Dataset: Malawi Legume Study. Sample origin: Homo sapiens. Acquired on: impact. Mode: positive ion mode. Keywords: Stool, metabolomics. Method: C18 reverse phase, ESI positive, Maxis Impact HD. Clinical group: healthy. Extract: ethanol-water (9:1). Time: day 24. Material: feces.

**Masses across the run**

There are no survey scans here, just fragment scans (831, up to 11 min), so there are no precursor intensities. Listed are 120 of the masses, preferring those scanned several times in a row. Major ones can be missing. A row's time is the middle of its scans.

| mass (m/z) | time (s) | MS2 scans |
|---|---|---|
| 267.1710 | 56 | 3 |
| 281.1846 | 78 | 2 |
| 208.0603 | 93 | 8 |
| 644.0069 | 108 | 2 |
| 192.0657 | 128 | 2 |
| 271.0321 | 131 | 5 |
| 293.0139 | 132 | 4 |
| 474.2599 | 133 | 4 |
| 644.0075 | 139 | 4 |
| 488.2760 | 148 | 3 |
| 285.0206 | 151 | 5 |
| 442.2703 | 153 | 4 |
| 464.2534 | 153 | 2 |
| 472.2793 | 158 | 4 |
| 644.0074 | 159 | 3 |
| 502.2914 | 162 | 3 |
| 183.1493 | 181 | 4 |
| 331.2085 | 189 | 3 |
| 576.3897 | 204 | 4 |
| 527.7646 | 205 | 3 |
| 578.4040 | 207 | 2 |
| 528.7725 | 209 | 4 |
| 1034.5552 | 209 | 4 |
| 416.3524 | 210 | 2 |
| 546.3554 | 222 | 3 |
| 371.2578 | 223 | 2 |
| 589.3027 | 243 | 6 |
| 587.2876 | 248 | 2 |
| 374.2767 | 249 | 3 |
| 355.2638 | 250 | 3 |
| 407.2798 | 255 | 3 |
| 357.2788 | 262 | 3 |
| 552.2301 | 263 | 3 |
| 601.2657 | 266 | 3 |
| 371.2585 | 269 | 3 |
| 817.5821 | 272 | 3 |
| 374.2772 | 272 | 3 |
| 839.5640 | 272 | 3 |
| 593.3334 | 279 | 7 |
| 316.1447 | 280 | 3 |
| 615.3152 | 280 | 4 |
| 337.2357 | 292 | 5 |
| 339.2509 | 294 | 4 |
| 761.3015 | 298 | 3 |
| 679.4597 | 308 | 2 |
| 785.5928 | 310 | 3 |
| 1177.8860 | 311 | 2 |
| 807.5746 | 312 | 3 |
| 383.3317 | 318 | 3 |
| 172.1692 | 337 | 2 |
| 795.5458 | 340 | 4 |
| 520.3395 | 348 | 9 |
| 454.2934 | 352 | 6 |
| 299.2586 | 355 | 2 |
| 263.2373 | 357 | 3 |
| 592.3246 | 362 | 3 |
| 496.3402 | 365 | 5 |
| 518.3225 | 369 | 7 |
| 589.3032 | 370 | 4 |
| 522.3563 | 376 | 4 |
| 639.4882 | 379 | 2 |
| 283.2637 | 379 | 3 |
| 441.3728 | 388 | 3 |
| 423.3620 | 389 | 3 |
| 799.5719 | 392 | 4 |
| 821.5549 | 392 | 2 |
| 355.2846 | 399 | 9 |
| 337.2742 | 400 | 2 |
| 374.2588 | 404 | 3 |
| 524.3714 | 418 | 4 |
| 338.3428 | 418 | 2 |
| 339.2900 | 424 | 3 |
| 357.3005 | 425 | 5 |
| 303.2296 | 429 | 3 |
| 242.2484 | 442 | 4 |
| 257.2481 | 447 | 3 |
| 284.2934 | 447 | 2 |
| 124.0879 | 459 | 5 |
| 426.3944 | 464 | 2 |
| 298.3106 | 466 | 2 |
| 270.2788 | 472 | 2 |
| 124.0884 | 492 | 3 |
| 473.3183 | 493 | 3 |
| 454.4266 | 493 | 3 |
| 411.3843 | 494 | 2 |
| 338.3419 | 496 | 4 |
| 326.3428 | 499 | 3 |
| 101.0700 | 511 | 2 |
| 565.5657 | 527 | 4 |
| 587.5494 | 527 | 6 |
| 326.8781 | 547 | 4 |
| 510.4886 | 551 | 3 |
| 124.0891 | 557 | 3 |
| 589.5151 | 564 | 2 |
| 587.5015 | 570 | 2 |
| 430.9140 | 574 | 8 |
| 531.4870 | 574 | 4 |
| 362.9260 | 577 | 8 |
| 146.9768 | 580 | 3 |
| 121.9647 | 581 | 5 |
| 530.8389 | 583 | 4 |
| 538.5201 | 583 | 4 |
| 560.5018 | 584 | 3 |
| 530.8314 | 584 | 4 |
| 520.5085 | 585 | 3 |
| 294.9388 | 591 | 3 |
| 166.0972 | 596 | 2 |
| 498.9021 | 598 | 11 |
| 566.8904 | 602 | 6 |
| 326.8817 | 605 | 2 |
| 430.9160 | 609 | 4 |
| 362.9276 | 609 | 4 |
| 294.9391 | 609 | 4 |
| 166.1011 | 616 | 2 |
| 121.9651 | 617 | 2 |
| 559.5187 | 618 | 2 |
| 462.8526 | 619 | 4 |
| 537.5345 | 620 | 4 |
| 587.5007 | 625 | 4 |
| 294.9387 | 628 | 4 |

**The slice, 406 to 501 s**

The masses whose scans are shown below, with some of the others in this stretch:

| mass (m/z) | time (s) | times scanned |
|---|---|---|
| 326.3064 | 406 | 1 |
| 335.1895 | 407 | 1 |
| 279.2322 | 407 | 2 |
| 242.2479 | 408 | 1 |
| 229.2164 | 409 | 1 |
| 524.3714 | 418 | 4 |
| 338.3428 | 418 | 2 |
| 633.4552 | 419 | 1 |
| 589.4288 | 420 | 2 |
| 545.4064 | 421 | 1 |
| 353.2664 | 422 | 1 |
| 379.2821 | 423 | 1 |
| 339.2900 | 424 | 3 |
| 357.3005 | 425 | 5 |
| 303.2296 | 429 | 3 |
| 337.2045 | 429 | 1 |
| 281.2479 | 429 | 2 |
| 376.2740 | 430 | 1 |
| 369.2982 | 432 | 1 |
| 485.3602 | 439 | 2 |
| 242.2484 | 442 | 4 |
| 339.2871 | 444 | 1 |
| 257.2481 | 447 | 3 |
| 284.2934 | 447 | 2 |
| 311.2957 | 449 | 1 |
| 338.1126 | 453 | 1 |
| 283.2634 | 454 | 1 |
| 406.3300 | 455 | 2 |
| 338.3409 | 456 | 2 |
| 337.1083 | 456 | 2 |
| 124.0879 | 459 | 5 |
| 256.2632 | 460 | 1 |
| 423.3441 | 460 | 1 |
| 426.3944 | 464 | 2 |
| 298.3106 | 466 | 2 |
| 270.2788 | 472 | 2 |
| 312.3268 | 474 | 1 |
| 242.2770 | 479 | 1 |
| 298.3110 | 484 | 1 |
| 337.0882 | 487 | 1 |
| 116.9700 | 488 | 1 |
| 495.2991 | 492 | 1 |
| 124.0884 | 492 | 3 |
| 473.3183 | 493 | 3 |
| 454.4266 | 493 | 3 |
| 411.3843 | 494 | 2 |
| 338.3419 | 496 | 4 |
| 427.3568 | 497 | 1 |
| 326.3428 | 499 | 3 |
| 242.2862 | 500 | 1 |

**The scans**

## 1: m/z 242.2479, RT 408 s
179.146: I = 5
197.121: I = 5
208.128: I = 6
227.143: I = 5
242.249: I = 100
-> Best ion formula, uncertain: C15H32NO+. This scan alone may not settle the call.

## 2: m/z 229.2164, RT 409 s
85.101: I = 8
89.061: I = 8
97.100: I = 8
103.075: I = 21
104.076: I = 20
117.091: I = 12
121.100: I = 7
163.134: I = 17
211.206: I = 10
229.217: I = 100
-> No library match. No confident formula. Mass differences fit H2O to 211.206. Small ions: 97.100 C7H13+, 89.061 C4H9O2+, 85.101 C6H13+.

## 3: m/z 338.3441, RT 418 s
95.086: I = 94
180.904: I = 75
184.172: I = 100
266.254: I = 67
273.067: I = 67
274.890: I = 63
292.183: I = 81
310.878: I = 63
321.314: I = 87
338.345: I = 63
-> Best ion formula, uncertain: C22H44NO+. This scan alone may not settle the call.

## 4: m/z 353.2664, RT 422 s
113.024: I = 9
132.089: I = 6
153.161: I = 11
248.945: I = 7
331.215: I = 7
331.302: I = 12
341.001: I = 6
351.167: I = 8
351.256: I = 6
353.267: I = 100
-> Best ion formula, uncertain: C21H37O4+. This scan alone may not settle the call.

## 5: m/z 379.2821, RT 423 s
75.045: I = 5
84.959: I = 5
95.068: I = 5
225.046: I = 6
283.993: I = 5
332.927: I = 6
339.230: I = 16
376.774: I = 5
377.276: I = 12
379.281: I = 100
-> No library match. No confident formula. Small ions: 75.045 C3H7O2+.

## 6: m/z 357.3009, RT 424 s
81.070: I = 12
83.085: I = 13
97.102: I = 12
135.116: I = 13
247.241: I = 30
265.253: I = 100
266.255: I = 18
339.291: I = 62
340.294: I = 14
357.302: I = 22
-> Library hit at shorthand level: MG 18:1 | C21H40O4 | [M+H]+.
Peaks: 357.302 precursor; 339.291 C21H39O3+ loss of H2O; 265.253 C18H33O+ loss of C3H8O3; 247.241 C18H31+; 135.116 C10H15+; 97.102 C7H13+; 83.085 C6H11+; 81.070 C6H9+

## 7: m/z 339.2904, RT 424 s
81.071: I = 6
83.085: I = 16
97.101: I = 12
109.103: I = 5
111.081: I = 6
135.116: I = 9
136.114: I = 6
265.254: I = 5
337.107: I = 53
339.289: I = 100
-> Elutes with scan 6, and the two masses fit one molecule, C21H40O4, as [M+H]+ there and [M+H-H2O]+ here. The ion is then C21H39O3+.

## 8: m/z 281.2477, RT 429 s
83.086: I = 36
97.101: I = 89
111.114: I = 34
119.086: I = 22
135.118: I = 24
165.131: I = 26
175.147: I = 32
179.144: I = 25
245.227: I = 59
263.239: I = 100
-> Likely formula C18H32O2 ([M+H]+, ion C18H33O2+).
Peaks: 263.239 C18H31O+ loss of H2O; 245.227 C18H29+ loss of 2 H2O; 179.144 C12H19O+ loss of C6H14O; 135.118 C10H15+ loss of C8H18O2; 119.086 C9H11+; 97.101 C7H13+ loss of C11H20O2; 83.086 C6H11+ loss of C12H22O2

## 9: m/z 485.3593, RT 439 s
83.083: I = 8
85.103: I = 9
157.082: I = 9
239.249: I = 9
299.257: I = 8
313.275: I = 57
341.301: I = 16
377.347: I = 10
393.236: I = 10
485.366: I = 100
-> Best ion formula, uncertain: C31H49O4+. This scan alone may not settle the call.

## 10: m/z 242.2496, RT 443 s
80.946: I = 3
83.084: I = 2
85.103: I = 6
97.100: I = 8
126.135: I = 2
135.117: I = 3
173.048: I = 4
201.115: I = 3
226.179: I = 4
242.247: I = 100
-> Best ion formula, uncertain: C15H32NO+. This scan alone may not settle the call.

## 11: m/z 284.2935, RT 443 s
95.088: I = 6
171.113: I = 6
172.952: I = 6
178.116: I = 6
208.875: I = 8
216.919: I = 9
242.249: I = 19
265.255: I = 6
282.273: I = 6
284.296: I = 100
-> Best ion formula, uncertain: C18H38NO+. This scan alone may not settle the call.

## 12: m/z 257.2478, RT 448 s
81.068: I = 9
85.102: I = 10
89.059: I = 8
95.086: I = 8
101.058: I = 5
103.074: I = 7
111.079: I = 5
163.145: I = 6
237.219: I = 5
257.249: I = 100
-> Composition C16H33O2+; not identified further.

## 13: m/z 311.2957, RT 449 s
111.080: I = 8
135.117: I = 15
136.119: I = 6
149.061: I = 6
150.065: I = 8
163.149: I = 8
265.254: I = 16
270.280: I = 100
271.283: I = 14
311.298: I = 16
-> Likely formula C20H38O2 ([M+H]+, ion C20H39O2+). Some main peaks are unassigned, so the spectrum may be mixed.

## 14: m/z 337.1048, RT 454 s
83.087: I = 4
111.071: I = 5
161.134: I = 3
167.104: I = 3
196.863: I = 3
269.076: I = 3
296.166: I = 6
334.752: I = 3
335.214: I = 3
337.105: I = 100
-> Best ion formula, uncertain: C18H18NaO5+. This ion alone may not settle the call.

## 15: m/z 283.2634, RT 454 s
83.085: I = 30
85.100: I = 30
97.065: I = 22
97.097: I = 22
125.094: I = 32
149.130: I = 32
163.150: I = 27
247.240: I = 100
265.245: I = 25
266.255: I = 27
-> Composition C18H35O2+; not identified further.

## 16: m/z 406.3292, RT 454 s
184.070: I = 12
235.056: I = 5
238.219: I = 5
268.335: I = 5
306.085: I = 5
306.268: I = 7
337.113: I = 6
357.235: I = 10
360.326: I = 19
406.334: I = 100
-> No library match. No confident formula. Mass differences fit CH2O2 to 360.326.

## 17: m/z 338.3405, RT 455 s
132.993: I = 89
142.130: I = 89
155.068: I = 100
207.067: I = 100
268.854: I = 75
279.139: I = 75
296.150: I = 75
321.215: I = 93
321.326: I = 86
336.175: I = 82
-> Best ion formula, uncertain: C22H44NO+. This scan alone may not settle the call.

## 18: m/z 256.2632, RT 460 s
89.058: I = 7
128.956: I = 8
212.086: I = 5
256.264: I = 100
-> Best ion formula, uncertain: C16H34NO+.

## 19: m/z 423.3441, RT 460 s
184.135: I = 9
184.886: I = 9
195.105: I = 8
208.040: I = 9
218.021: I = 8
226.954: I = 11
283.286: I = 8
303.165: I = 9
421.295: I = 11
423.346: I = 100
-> Composition C24H48NaO4+; not identified further. This ion alone may not settle the call.

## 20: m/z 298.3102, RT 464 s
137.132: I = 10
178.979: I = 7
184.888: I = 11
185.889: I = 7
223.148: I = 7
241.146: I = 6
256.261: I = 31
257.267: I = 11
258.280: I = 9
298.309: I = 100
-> Best ion formula, uncertain: C19H40NO+. This scan alone may not settle the call.

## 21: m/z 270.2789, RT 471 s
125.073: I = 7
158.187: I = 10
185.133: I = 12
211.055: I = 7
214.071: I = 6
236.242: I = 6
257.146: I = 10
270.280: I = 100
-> Best ion formula, uncertain: C17H36NO+. This scan alone may not settle the call.

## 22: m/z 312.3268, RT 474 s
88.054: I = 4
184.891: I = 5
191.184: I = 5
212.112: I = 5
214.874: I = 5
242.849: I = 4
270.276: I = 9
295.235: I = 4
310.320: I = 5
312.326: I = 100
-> Best ion formula, uncertain: C20H42NO+. This scan alone may not settle the call.

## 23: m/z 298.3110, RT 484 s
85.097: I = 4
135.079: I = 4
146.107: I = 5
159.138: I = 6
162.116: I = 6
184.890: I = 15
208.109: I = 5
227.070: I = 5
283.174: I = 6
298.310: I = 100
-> Best ion formula, uncertain: C19H40NO+.

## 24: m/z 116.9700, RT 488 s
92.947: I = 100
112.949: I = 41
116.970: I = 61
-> Reads as inorganic or metal-containing ion. This scan alone may not settle the call.

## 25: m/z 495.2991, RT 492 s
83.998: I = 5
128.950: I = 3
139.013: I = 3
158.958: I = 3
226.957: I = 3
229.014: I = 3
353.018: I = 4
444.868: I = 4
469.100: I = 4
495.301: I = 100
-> Composition C29H45NaO3P+; not identified further. This ion alone may not settle the call.

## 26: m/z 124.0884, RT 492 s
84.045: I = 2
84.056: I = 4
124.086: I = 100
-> Best ion formula, uncertain: C6H10N3+.
Peaks: 124.086 precursor; 84.056 C3H6N3+ loss of C3H4

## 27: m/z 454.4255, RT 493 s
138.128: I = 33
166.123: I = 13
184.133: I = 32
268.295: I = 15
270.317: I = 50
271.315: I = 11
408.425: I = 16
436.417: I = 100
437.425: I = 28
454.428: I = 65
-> [M+H]+ of C28H55NO3; a weak lead is 10-(octadecylamino)-10-oxodecanoic acid, CCCCCCCCCCCCCCCCCCNC(=O)CCCCCCCCC(=O)O or something close to it. Likely class: Fatty Acyls.
Peaks: 454.428 precursor; 436.417 C28H54NO2+ loss of H2O; 270.317 C18H40N+ loss of C10H16O3; 184.133 C10H18NO2+; 166.123 C10H16NO+; 138.128 C9H16N+

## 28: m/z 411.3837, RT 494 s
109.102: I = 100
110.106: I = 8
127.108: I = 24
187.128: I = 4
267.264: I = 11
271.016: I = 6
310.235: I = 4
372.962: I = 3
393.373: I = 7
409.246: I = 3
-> Composition C26H51O3+; not identified further. This scan alone may not settle the call.
Peaks: 393.373 C26H49O2+ loss of H2O; 109.102 C8H13+

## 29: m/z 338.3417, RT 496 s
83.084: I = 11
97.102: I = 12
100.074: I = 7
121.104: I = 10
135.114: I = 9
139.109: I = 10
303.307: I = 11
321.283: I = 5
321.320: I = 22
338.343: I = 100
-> Composition C22H44NO+; not identified further.

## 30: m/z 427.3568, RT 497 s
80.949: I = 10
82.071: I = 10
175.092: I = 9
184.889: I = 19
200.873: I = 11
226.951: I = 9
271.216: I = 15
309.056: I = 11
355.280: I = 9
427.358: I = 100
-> Best ion formula, uncertain: C29H47O2+.

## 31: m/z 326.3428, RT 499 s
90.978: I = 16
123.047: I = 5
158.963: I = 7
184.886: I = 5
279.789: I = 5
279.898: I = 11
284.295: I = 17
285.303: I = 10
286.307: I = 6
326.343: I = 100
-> Best ion formula, uncertain: C21H44NO+.

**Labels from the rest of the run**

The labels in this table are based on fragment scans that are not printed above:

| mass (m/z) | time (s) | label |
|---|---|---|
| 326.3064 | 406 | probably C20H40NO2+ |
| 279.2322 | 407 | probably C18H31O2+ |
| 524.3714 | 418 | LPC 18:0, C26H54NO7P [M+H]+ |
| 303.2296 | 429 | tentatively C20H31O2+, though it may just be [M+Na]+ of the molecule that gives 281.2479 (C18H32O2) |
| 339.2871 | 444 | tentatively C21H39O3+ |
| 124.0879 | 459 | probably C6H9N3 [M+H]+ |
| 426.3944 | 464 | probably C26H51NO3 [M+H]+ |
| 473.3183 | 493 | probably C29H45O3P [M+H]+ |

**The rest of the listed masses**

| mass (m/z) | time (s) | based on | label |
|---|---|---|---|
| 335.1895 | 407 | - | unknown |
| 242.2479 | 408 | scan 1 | tentatively C15H32NO+ |
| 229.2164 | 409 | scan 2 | unknown |
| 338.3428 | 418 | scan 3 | tentatively C22H44NO+ |
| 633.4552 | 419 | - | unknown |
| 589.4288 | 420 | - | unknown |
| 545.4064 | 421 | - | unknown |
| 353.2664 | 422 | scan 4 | tentatively C21H37O4+ |
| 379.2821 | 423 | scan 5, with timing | probably [M+Na]+ of the molecule that gives 357.3005 (putatively MG 18:1) |
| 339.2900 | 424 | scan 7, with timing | probably [M+H-H2O]+ of the molecule that gives 357.3005 (putatively MG 18:1) |
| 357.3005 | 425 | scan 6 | putatively MG 18:1, C21H40O4 [M+H]+ |
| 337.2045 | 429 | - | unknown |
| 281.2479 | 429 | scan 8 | probably C18H32O2 [M+H]+ |
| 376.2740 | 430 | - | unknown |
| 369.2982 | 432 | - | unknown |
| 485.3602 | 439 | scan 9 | tentatively C31H49O4+ |
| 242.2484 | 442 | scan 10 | tentatively C15H32NO+ |
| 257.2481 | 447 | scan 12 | probably C16H33O2+ |
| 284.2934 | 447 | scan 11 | tentatively C18H38NO+ |
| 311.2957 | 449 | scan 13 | probably C20H38O2 [M+H]+ (the spectrum may be mixed) |
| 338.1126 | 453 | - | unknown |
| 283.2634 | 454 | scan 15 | probably C18H35O2+ |
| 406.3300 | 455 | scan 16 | unknown |
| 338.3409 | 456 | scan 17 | tentatively C22H44NO+ |
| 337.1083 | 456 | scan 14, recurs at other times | tentatively C18H18NaO5+ (perhaps background, or a peak's tail) |
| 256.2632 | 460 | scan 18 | tentatively C16H34NO+ |
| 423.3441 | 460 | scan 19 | probably C24H48NaO4+ |
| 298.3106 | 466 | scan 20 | tentatively C19H40NO+ |
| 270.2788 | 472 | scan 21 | tentatively C17H36NO+ |
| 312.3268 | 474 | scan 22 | tentatively C20H42NO+ |
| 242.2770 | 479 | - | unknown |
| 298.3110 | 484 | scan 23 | tentatively C19H40NO+ |
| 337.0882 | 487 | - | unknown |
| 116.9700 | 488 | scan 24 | probably an inorganic or metal-containing ion |
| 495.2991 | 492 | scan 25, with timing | probably [M+Na]+ of the molecule that gives 473.3183 (C29H45O3P) |
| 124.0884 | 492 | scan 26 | tentatively C6H10N3+ |
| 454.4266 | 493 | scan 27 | tentatively 10-(octadecylamino)-10-oxodecanoic acid or an isomer, C28H55NO3 [M+H]+, usually a lab contaminant |
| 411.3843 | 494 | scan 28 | probably C26H51O3+ |
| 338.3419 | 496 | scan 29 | probably C22H44NO+ |
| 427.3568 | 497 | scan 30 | tentatively C29H47O2+ |
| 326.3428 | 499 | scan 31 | tentatively C21H44NO+ |
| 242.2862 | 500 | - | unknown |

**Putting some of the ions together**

- At 425 s, 3 masses probably come from one molecule, putatively MG 18:1 (C21H40O4): 357.3005 [M+H]+, 379.2821 [M+Na]+ and 339.2900 [M+H-H2O]+.
- At 493 s, 2 masses probably come from one molecule, C29H45O3P: 473.3183 [M+H]+ and 495.2991 [M+Na]+.